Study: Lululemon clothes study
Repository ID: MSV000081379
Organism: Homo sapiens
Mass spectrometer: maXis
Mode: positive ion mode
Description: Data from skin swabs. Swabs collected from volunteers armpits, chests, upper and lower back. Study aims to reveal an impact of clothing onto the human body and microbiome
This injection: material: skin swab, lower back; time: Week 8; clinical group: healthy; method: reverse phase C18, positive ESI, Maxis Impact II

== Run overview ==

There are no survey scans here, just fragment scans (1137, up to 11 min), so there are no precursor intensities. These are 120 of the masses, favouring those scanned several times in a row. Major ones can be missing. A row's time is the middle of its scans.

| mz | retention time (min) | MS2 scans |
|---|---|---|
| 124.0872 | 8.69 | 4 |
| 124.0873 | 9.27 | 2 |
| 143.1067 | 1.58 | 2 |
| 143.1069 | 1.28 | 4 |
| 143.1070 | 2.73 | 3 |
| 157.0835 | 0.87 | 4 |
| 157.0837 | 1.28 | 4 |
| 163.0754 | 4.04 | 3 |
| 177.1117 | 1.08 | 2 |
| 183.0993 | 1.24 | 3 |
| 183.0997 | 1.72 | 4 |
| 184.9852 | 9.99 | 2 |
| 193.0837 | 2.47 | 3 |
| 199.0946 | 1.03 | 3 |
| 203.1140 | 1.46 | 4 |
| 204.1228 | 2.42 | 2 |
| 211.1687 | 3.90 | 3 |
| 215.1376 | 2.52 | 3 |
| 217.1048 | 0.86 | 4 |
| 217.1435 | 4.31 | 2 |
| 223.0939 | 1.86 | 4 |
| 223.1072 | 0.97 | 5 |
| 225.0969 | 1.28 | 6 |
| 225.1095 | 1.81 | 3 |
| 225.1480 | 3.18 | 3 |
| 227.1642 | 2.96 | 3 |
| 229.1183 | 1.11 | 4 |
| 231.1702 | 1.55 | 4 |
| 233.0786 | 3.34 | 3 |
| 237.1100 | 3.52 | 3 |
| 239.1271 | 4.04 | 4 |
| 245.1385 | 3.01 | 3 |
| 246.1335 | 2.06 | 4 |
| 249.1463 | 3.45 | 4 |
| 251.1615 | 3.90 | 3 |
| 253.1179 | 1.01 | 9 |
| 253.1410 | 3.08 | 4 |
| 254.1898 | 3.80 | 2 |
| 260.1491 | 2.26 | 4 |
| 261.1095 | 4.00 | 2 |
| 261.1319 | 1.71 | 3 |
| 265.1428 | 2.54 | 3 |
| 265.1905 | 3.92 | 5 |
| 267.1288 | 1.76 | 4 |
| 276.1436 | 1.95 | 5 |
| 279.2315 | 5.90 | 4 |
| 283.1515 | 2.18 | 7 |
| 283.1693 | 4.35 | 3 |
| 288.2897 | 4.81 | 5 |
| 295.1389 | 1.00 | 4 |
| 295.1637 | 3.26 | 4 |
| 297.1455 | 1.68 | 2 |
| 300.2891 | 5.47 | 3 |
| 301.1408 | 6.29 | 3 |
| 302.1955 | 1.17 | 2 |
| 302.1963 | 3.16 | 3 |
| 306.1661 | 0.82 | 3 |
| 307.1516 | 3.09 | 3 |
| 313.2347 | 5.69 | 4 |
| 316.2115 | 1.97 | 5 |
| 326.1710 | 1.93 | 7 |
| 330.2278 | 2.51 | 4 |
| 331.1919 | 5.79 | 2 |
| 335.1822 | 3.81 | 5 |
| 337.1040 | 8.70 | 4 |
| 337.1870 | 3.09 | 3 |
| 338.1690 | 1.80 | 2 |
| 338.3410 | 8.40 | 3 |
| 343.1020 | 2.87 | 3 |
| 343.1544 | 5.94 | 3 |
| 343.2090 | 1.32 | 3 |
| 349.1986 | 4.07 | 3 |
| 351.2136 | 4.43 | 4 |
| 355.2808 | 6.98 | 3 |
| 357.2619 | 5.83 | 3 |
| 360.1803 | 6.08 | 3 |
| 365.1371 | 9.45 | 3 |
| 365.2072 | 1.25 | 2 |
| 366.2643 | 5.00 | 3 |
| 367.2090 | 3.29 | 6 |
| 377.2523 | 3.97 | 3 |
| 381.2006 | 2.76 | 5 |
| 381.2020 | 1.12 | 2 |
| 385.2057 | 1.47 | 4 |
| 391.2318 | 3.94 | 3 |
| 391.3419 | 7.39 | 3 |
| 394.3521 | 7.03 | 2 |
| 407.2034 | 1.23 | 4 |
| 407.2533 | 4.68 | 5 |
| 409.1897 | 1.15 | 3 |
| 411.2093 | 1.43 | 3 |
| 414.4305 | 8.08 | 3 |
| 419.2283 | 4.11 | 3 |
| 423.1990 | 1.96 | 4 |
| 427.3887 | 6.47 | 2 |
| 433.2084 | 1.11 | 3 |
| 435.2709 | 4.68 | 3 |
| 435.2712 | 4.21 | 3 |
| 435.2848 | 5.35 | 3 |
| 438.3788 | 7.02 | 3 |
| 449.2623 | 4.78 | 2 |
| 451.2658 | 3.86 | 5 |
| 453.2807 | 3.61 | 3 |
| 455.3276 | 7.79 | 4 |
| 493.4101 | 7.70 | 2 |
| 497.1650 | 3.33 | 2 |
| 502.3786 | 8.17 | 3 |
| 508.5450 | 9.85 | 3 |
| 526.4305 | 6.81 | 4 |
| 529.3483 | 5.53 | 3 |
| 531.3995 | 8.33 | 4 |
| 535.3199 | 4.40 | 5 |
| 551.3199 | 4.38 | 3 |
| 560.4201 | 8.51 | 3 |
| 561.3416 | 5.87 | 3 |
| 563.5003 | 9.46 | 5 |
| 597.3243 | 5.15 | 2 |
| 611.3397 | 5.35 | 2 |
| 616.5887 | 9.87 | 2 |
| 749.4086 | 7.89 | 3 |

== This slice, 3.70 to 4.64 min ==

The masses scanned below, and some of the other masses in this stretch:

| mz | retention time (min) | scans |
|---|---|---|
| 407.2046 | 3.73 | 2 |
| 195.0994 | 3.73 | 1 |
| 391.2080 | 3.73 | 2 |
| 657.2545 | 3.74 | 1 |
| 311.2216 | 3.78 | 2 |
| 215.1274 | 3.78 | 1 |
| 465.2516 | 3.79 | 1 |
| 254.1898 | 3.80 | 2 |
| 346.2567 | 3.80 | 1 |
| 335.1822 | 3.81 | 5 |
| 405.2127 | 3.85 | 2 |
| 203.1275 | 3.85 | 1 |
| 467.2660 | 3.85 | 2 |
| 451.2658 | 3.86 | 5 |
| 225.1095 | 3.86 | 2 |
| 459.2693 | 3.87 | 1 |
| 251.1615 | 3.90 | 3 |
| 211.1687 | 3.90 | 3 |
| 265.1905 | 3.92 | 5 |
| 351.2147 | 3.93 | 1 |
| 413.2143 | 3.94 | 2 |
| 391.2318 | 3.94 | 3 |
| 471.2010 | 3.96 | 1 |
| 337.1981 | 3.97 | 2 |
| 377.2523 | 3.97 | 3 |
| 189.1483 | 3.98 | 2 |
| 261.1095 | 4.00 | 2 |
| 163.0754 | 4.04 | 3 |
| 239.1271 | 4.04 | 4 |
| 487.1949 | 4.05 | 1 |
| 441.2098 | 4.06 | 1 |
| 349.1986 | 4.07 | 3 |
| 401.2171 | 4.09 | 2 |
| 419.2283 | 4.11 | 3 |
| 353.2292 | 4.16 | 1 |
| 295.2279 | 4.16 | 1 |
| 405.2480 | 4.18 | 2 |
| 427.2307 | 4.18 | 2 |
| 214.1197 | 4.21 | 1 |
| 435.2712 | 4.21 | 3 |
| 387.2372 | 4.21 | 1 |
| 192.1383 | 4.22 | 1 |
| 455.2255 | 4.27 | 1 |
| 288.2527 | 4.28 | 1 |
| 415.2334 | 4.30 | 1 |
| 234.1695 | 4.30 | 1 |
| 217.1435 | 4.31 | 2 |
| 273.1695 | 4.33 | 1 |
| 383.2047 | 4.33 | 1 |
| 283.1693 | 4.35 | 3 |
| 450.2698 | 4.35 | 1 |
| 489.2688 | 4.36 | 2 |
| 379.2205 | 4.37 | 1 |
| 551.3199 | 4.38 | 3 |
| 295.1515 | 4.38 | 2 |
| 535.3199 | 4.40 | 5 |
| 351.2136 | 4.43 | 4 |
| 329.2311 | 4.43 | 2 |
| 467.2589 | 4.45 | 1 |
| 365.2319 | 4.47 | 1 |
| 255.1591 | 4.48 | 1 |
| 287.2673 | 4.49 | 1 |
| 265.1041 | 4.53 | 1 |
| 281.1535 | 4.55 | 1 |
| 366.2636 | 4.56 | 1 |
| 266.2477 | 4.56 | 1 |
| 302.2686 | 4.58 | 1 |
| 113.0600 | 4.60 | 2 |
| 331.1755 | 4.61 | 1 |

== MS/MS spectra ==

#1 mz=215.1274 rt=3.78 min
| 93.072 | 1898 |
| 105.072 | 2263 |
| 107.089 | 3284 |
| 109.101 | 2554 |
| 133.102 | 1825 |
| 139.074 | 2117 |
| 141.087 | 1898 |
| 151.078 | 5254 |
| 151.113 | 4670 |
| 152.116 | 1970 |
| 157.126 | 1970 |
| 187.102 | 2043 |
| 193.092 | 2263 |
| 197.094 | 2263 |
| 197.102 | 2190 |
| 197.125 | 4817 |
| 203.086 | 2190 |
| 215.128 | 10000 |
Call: Ion formula C11H19O4+; adduct and structure open. This scan alone may not settle the call. Some main peaks are unassigned, so the spectrum may be mixed.

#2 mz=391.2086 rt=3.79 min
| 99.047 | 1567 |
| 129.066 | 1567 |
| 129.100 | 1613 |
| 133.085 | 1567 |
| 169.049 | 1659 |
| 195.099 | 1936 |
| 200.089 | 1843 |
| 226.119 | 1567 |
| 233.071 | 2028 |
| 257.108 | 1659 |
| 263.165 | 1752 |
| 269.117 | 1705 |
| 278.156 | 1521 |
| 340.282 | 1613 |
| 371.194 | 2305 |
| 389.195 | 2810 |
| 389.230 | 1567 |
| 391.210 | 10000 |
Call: Tentative composition C20H32NaO6+.

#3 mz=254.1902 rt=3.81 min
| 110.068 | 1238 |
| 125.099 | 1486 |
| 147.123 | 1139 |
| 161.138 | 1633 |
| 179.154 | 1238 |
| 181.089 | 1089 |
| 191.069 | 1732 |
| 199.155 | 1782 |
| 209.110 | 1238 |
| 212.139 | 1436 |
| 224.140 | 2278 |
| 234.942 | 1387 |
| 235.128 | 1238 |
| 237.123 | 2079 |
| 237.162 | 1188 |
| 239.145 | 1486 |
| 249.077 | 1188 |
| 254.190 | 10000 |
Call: Tentative composition C18H24N+. This scan alone may not settle the call. Some main peaks are unassigned, so the spectrum may be mixed.

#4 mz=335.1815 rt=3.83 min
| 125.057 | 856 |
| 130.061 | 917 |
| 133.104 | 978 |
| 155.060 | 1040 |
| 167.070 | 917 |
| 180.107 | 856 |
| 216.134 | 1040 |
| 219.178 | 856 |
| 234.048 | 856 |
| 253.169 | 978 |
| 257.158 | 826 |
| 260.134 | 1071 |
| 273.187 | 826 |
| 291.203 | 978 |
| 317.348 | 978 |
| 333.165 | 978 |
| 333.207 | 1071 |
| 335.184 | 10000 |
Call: Tentative composition C17H28NaO5+. This ion alone may not settle the call.

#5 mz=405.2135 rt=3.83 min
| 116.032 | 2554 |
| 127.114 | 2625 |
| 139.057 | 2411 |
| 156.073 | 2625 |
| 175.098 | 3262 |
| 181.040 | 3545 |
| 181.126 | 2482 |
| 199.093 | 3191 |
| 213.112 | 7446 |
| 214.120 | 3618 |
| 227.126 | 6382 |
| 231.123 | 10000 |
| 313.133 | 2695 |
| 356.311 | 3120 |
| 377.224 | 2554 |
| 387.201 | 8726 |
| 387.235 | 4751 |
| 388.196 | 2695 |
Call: Losses from the precursor: H2O to 387.201. Low-mass fragments fit 116.032 C4H6NO3+. No formula scored well. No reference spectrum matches.

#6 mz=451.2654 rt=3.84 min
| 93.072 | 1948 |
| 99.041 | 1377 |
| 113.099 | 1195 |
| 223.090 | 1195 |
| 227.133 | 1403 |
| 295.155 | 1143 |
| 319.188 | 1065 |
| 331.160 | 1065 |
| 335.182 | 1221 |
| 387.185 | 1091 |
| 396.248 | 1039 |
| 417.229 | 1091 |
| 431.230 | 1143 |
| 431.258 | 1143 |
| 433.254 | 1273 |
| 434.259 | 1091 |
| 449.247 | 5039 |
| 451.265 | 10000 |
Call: Losses from the precursor: H2O to 433.254, HF to 431.258. Low-mass fragments fit 93.072 C7H9+. No formula scored well. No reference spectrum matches.

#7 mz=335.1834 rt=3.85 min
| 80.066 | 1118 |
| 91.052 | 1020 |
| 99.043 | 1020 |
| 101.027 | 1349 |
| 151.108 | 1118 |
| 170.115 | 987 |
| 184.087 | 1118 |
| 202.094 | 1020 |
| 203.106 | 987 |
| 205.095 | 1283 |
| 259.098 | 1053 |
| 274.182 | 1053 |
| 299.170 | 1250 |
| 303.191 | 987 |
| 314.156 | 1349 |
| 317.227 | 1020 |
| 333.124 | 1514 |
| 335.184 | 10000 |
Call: Tentative composition C17H28NaO5+. This ion alone may not settle the call.

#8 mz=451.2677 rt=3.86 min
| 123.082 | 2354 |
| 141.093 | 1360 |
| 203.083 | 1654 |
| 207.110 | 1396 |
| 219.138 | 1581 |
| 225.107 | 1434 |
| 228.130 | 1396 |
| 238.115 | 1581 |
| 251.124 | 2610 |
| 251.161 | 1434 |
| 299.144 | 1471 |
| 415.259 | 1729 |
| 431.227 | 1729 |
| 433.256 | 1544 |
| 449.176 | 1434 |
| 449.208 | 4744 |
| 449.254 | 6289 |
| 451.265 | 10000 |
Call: Losses from the precursor: H2O to 433.256. Low-mass fragments fit 141.093 C8H13O2+. No formula scored well. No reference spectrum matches.

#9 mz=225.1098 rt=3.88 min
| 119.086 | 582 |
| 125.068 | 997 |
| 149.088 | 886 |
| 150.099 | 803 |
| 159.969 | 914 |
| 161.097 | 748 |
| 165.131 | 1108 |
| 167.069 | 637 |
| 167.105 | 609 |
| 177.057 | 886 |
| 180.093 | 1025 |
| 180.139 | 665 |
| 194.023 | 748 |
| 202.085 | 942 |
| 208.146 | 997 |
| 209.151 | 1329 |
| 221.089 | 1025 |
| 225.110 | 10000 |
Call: Ion formula C10H18NaO4+; adduct and structure open. This ion alone may not settle the call.

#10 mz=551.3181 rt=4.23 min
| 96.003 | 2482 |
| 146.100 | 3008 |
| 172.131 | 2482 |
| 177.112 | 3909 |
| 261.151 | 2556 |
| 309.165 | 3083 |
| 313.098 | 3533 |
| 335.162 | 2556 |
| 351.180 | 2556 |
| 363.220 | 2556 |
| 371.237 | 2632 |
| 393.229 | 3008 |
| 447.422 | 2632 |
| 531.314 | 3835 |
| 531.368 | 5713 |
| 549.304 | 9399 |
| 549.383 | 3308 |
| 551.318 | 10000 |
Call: Losses from the precursor: HF to 531.314. No formula scored well. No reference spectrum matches.

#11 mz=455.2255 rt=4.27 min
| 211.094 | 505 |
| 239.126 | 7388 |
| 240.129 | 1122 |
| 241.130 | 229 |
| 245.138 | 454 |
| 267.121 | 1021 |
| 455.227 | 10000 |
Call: Tentative composition C21H36NaO9+.

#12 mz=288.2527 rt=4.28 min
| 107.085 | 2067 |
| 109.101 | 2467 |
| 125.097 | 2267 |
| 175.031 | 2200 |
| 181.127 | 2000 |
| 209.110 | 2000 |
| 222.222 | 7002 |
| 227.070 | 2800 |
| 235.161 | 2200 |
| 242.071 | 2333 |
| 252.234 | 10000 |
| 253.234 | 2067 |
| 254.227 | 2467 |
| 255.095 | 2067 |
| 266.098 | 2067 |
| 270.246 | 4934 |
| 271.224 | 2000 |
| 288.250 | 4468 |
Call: Tentative composition C16H34NO3+.

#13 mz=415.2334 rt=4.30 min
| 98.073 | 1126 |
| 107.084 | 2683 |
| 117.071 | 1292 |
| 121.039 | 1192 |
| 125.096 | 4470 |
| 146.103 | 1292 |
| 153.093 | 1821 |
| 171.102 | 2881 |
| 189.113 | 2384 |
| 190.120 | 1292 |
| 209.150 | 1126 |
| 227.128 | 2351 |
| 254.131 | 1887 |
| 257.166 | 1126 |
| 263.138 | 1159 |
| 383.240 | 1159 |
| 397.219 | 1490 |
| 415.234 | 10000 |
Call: Tentative composition C21H35O8+. May be an in-source fragment.

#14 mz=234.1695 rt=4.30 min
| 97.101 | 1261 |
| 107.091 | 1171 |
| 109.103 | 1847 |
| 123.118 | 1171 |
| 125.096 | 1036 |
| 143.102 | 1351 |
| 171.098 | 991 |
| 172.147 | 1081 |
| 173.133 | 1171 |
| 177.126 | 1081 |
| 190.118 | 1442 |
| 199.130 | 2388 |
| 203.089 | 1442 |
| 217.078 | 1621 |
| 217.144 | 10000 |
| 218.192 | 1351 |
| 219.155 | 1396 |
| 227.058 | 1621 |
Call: Tentative composition C11H24NO4+.

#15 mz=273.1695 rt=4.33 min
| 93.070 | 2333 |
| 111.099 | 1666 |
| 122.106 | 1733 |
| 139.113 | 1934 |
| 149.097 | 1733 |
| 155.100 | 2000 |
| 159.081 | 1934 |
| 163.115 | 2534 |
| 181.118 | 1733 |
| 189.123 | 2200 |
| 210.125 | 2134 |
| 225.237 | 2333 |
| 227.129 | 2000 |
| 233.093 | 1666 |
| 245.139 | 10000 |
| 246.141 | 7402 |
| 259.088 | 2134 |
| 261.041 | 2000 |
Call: Losses from the precursor: C2H4 to 245.139, C2H6O to 227.129. Low-mass fragments fit 139.113 C9H15O+. No formula scored well. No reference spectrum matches.

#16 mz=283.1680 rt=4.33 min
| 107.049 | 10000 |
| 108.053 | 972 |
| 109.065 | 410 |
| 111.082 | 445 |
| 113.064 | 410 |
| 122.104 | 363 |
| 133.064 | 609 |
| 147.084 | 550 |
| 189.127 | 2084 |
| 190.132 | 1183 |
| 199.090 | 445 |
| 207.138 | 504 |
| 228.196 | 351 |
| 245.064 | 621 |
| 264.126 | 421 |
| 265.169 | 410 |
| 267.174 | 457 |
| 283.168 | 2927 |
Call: Tentative composition C19H23O2+. This scan alone may not settle the call.
Annotated peaks: 283.168 precursor; 207.138 C13H19O2+ (C6H4 lost); 189.127 C13H17O+ (C6H6O lost); 133.064 C9H9O+; 111.082 C7H11O+; 109.065 C7H9O+; 107.049 C7H7O+

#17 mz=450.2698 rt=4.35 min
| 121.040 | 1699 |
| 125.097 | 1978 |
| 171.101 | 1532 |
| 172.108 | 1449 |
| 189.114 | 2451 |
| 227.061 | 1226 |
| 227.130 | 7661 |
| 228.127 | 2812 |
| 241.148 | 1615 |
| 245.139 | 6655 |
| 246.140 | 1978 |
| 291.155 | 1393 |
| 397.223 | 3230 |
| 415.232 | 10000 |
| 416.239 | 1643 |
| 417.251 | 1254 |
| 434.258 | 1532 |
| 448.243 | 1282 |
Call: Ion formula C21H40NO9+; adduct and structure open. Class: Glycerolipids. This scan alone may not settle the call.
Annotated peaks: 415.232 C21H35O8+ (H2O + NH3 lost); 397.223 C21H33O7+ (2 H2O + NH3 lost); 245.139 C12H21O5+; 227.130 C12H19O4+; 171.101 C9H15O3+; 125.097 C8H13O+

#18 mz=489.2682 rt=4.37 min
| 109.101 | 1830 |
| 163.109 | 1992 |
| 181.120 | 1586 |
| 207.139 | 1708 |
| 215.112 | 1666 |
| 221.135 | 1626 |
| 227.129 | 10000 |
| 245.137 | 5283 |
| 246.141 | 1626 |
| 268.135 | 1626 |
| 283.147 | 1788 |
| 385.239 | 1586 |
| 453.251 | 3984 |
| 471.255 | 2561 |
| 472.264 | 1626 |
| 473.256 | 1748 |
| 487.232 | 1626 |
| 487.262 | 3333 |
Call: Possibly a dimer of the ion at 245.137. Losses from the precursor: H2O to 471.255, 2 H2O to 453.251. No formula scored well. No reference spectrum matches.

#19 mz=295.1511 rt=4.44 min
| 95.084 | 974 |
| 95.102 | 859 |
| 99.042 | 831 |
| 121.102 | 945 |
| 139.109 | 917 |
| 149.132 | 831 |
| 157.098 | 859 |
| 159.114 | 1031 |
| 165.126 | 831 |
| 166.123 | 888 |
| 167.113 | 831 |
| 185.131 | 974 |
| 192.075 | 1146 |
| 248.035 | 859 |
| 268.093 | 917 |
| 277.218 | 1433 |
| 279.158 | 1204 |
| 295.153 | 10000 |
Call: Tentative composition C16H23O5+. The call may need more than this one scan.

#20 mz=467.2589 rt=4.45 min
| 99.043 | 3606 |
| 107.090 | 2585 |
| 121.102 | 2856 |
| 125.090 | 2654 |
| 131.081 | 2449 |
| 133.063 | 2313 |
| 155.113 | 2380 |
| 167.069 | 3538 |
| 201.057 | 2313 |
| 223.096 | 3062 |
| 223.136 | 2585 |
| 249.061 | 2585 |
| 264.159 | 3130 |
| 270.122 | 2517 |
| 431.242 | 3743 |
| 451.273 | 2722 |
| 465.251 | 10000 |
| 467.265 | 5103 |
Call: Losses from the precursor: 2 H2O to 431.242. Low-mass fragments fit 121.102 C9H13+. No formula scored well. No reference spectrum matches.

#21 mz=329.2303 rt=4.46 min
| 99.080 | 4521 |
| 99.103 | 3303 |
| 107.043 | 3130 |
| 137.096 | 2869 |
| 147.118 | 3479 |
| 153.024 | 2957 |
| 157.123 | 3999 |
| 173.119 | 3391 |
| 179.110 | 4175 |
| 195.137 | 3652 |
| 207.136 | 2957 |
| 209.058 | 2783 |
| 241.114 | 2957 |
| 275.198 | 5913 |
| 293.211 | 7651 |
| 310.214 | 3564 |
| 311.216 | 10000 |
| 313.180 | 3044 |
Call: Tentative composition C18H33O5+. This scan alone may not settle the call.

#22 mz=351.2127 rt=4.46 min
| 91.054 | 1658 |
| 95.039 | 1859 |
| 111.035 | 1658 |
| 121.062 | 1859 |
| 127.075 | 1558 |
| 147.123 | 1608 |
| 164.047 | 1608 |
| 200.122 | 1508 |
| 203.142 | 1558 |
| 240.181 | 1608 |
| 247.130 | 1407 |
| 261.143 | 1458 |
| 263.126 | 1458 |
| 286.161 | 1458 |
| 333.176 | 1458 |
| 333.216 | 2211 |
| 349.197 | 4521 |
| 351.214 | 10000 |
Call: Tentative composition C20H31O5+. This scan alone may not settle the call. Some main peaks are unassigned, so the spectrum may be mixed.

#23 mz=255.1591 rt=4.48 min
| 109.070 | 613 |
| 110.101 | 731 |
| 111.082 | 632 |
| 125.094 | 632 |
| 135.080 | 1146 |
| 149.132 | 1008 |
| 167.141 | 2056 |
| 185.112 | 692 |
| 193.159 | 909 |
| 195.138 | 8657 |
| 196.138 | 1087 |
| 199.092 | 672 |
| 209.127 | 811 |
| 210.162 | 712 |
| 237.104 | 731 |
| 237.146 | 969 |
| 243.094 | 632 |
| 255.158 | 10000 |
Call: Tentative composition C14H23O4+.
Annotated peaks: 255.158 precursor; 237.146 C14H21O3+ (H2O lost); 195.138 C12H19O2+ (C2H4O2 lost); 193.159 C13H21O+ (CH2O3 lost); 149.132 C11H17+; 135.080 C9H11O+; 125.094 C8H13O+; 111.082 C7H11O+

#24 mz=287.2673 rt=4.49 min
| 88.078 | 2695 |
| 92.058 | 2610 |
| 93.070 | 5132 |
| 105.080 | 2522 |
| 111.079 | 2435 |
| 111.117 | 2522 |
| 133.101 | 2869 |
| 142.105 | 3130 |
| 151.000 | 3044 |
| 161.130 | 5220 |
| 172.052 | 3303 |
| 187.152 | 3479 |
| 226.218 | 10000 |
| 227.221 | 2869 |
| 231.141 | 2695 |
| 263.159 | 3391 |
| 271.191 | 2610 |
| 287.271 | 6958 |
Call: Tentative composition C16H35N2O2+. This scan alone may not settle the call.

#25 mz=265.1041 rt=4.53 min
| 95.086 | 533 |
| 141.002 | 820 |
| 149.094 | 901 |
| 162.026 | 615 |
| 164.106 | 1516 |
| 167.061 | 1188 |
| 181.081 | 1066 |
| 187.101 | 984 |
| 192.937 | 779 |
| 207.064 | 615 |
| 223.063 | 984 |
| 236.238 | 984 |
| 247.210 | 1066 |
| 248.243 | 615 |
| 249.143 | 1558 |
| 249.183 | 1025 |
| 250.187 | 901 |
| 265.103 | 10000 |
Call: Tentative composition C12H18NaO5+. This ion alone may not settle the call.

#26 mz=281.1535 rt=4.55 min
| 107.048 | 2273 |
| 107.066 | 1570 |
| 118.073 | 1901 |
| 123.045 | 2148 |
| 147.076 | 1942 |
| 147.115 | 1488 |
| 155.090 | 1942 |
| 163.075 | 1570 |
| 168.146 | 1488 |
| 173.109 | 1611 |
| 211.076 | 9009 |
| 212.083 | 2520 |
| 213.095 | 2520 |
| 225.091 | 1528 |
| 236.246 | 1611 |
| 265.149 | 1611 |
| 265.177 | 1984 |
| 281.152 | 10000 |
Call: Tentative composition C19H21O2+. Some main peaks are unassigned, so the spectrum may be mixed.

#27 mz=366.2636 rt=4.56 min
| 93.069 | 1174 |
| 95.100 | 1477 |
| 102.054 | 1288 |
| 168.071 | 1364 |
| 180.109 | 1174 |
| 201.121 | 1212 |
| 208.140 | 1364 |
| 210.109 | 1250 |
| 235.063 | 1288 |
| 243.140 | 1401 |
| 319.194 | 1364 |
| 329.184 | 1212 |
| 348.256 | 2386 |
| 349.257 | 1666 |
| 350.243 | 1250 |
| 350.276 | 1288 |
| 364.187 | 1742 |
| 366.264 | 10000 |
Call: Tentative composition C21H36NO4+. Some main peaks are unassigned, so the spectrum may be mixed.

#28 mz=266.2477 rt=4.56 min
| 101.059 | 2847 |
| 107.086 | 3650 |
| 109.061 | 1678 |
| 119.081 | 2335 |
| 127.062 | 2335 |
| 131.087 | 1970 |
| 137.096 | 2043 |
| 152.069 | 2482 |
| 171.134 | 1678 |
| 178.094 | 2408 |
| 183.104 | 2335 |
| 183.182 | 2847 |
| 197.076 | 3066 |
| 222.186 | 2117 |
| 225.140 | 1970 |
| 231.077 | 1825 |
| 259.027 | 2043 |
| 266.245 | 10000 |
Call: Tentative composition C17H32NO+. Some main peaks are unassigned, so the spectrum may be mixed.

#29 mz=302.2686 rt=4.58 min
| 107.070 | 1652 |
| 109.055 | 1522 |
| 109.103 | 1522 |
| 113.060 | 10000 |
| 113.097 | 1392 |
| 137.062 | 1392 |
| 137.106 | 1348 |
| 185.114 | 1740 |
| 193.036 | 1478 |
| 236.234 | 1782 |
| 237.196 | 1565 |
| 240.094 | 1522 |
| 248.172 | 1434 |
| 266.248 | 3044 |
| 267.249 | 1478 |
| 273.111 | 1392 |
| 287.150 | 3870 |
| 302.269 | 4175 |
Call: Tentative composition C17H36NO3+.

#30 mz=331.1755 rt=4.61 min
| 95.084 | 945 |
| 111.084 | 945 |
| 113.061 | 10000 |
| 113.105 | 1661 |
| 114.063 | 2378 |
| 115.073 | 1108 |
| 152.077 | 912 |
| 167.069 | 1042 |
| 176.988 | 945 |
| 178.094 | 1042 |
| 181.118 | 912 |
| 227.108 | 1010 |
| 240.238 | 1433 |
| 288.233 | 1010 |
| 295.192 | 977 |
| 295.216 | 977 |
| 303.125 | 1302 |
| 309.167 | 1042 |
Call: Tentative composition C16H27O7+.
Annotated peaks: 227.108 C15H15O2+; 167.069 C9H11O3+; 113.061 C6H9O2+; 95.084 C7H11+
Possible structures for C16H26O7 [M+H]+ (probability): Tetraethylene glycol dimethacrylate, C=C(C)C(=O)OCCOCCOCCOCCOC(=O)C(=C)C 38%; not listed 62%

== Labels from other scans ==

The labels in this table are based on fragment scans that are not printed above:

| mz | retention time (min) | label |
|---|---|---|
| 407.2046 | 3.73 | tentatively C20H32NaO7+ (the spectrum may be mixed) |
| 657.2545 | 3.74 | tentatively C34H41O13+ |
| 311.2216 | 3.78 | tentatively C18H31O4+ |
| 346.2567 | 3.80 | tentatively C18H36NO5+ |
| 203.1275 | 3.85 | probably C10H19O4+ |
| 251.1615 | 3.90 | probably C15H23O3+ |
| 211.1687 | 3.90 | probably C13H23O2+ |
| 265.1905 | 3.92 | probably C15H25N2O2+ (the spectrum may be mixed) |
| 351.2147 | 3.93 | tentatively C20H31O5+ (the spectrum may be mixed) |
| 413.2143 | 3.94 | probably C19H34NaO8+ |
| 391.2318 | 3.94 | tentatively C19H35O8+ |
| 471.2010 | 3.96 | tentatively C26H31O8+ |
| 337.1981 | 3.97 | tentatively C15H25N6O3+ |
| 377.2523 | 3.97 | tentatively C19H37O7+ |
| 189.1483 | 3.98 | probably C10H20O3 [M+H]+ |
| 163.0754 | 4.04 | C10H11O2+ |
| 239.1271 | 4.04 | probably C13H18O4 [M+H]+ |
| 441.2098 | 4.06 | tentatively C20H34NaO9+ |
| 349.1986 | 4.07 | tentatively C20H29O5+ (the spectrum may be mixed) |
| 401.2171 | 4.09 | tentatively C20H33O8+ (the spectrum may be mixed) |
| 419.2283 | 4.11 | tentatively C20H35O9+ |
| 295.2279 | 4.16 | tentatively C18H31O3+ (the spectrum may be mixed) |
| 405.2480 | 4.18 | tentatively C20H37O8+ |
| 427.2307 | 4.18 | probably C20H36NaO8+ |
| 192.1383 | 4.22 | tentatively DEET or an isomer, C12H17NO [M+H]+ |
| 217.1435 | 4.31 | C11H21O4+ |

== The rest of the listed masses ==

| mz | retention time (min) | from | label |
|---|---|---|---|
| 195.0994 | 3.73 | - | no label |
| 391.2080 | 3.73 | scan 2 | tentatively C20H32NaO6+ |
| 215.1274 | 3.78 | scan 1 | probably C11H19O4+ (the spectrum may be mixed) |
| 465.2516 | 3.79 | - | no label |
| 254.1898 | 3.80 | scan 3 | tentatively C18H24N+ (the spectrum may be mixed) |
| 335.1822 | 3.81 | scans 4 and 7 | tentatively C17H28NaO5+ |
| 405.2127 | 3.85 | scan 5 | no label |
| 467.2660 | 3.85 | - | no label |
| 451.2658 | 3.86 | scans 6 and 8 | no label |
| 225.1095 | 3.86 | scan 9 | probably C10H18NaO4+ |
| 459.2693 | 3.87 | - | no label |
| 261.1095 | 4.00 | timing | probably [M+Na]+ of the molecule that gives 239.1271 (C13H18O4) |
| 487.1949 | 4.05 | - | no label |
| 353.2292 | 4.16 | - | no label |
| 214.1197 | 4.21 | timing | probably [M+Na]+ of the molecule that gives 192.1383 (tentatively DEET or an isomer) |
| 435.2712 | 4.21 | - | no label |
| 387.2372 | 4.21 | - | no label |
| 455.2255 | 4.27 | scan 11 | tentatively C21H36NaO9+ |
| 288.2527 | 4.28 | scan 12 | tentatively C16H34NO3+ |
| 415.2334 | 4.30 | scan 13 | tentatively C21H35O8+ |
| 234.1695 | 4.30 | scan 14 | tentatively C11H24NO4+ |
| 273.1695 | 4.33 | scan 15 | no label |
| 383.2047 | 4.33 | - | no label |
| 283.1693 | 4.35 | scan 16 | tentatively C19H23O2+ |
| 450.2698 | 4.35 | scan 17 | probably C21H40NO9+ |
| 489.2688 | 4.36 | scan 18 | no label |
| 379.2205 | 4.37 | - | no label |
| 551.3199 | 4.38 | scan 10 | no label |
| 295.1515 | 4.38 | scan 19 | tentatively C16H23O5+ |
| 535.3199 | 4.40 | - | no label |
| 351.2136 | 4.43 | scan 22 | tentatively C20H31O5+ (the spectrum may be mixed) |
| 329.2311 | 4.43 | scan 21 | tentatively C18H33O5+ |
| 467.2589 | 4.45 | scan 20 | no label |
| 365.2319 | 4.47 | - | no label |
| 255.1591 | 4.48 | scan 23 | tentatively C14H23O4+ |
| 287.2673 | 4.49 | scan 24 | tentatively C16H35N2O2+ |
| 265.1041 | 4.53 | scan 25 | tentatively C12H18NaO5+ |
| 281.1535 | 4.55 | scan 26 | tentatively C19H21O2+ (the spectrum may be mixed) |
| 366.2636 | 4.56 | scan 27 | tentatively C21H36NO4+ (the spectrum may be mixed) |
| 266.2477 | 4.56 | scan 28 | tentatively C17H32NO+ (the spectrum may be mixed) |
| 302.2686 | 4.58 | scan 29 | tentatively C17H36NO3+ |
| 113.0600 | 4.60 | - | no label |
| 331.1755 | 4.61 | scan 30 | tentatively C16H27O7+ |

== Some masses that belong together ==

- At 4.04 min, 2 masses probably come from one molecule, C13H18O4: 239.1271 [M+H]+ and 261.1095 [M+Na]+.
- At 4.22 min, 2 masses probably come from one molecule, tentatively DEET or an isomer (C12H17NO): 192.1383 [M+H]+ and 214.1197 [M+Na]+.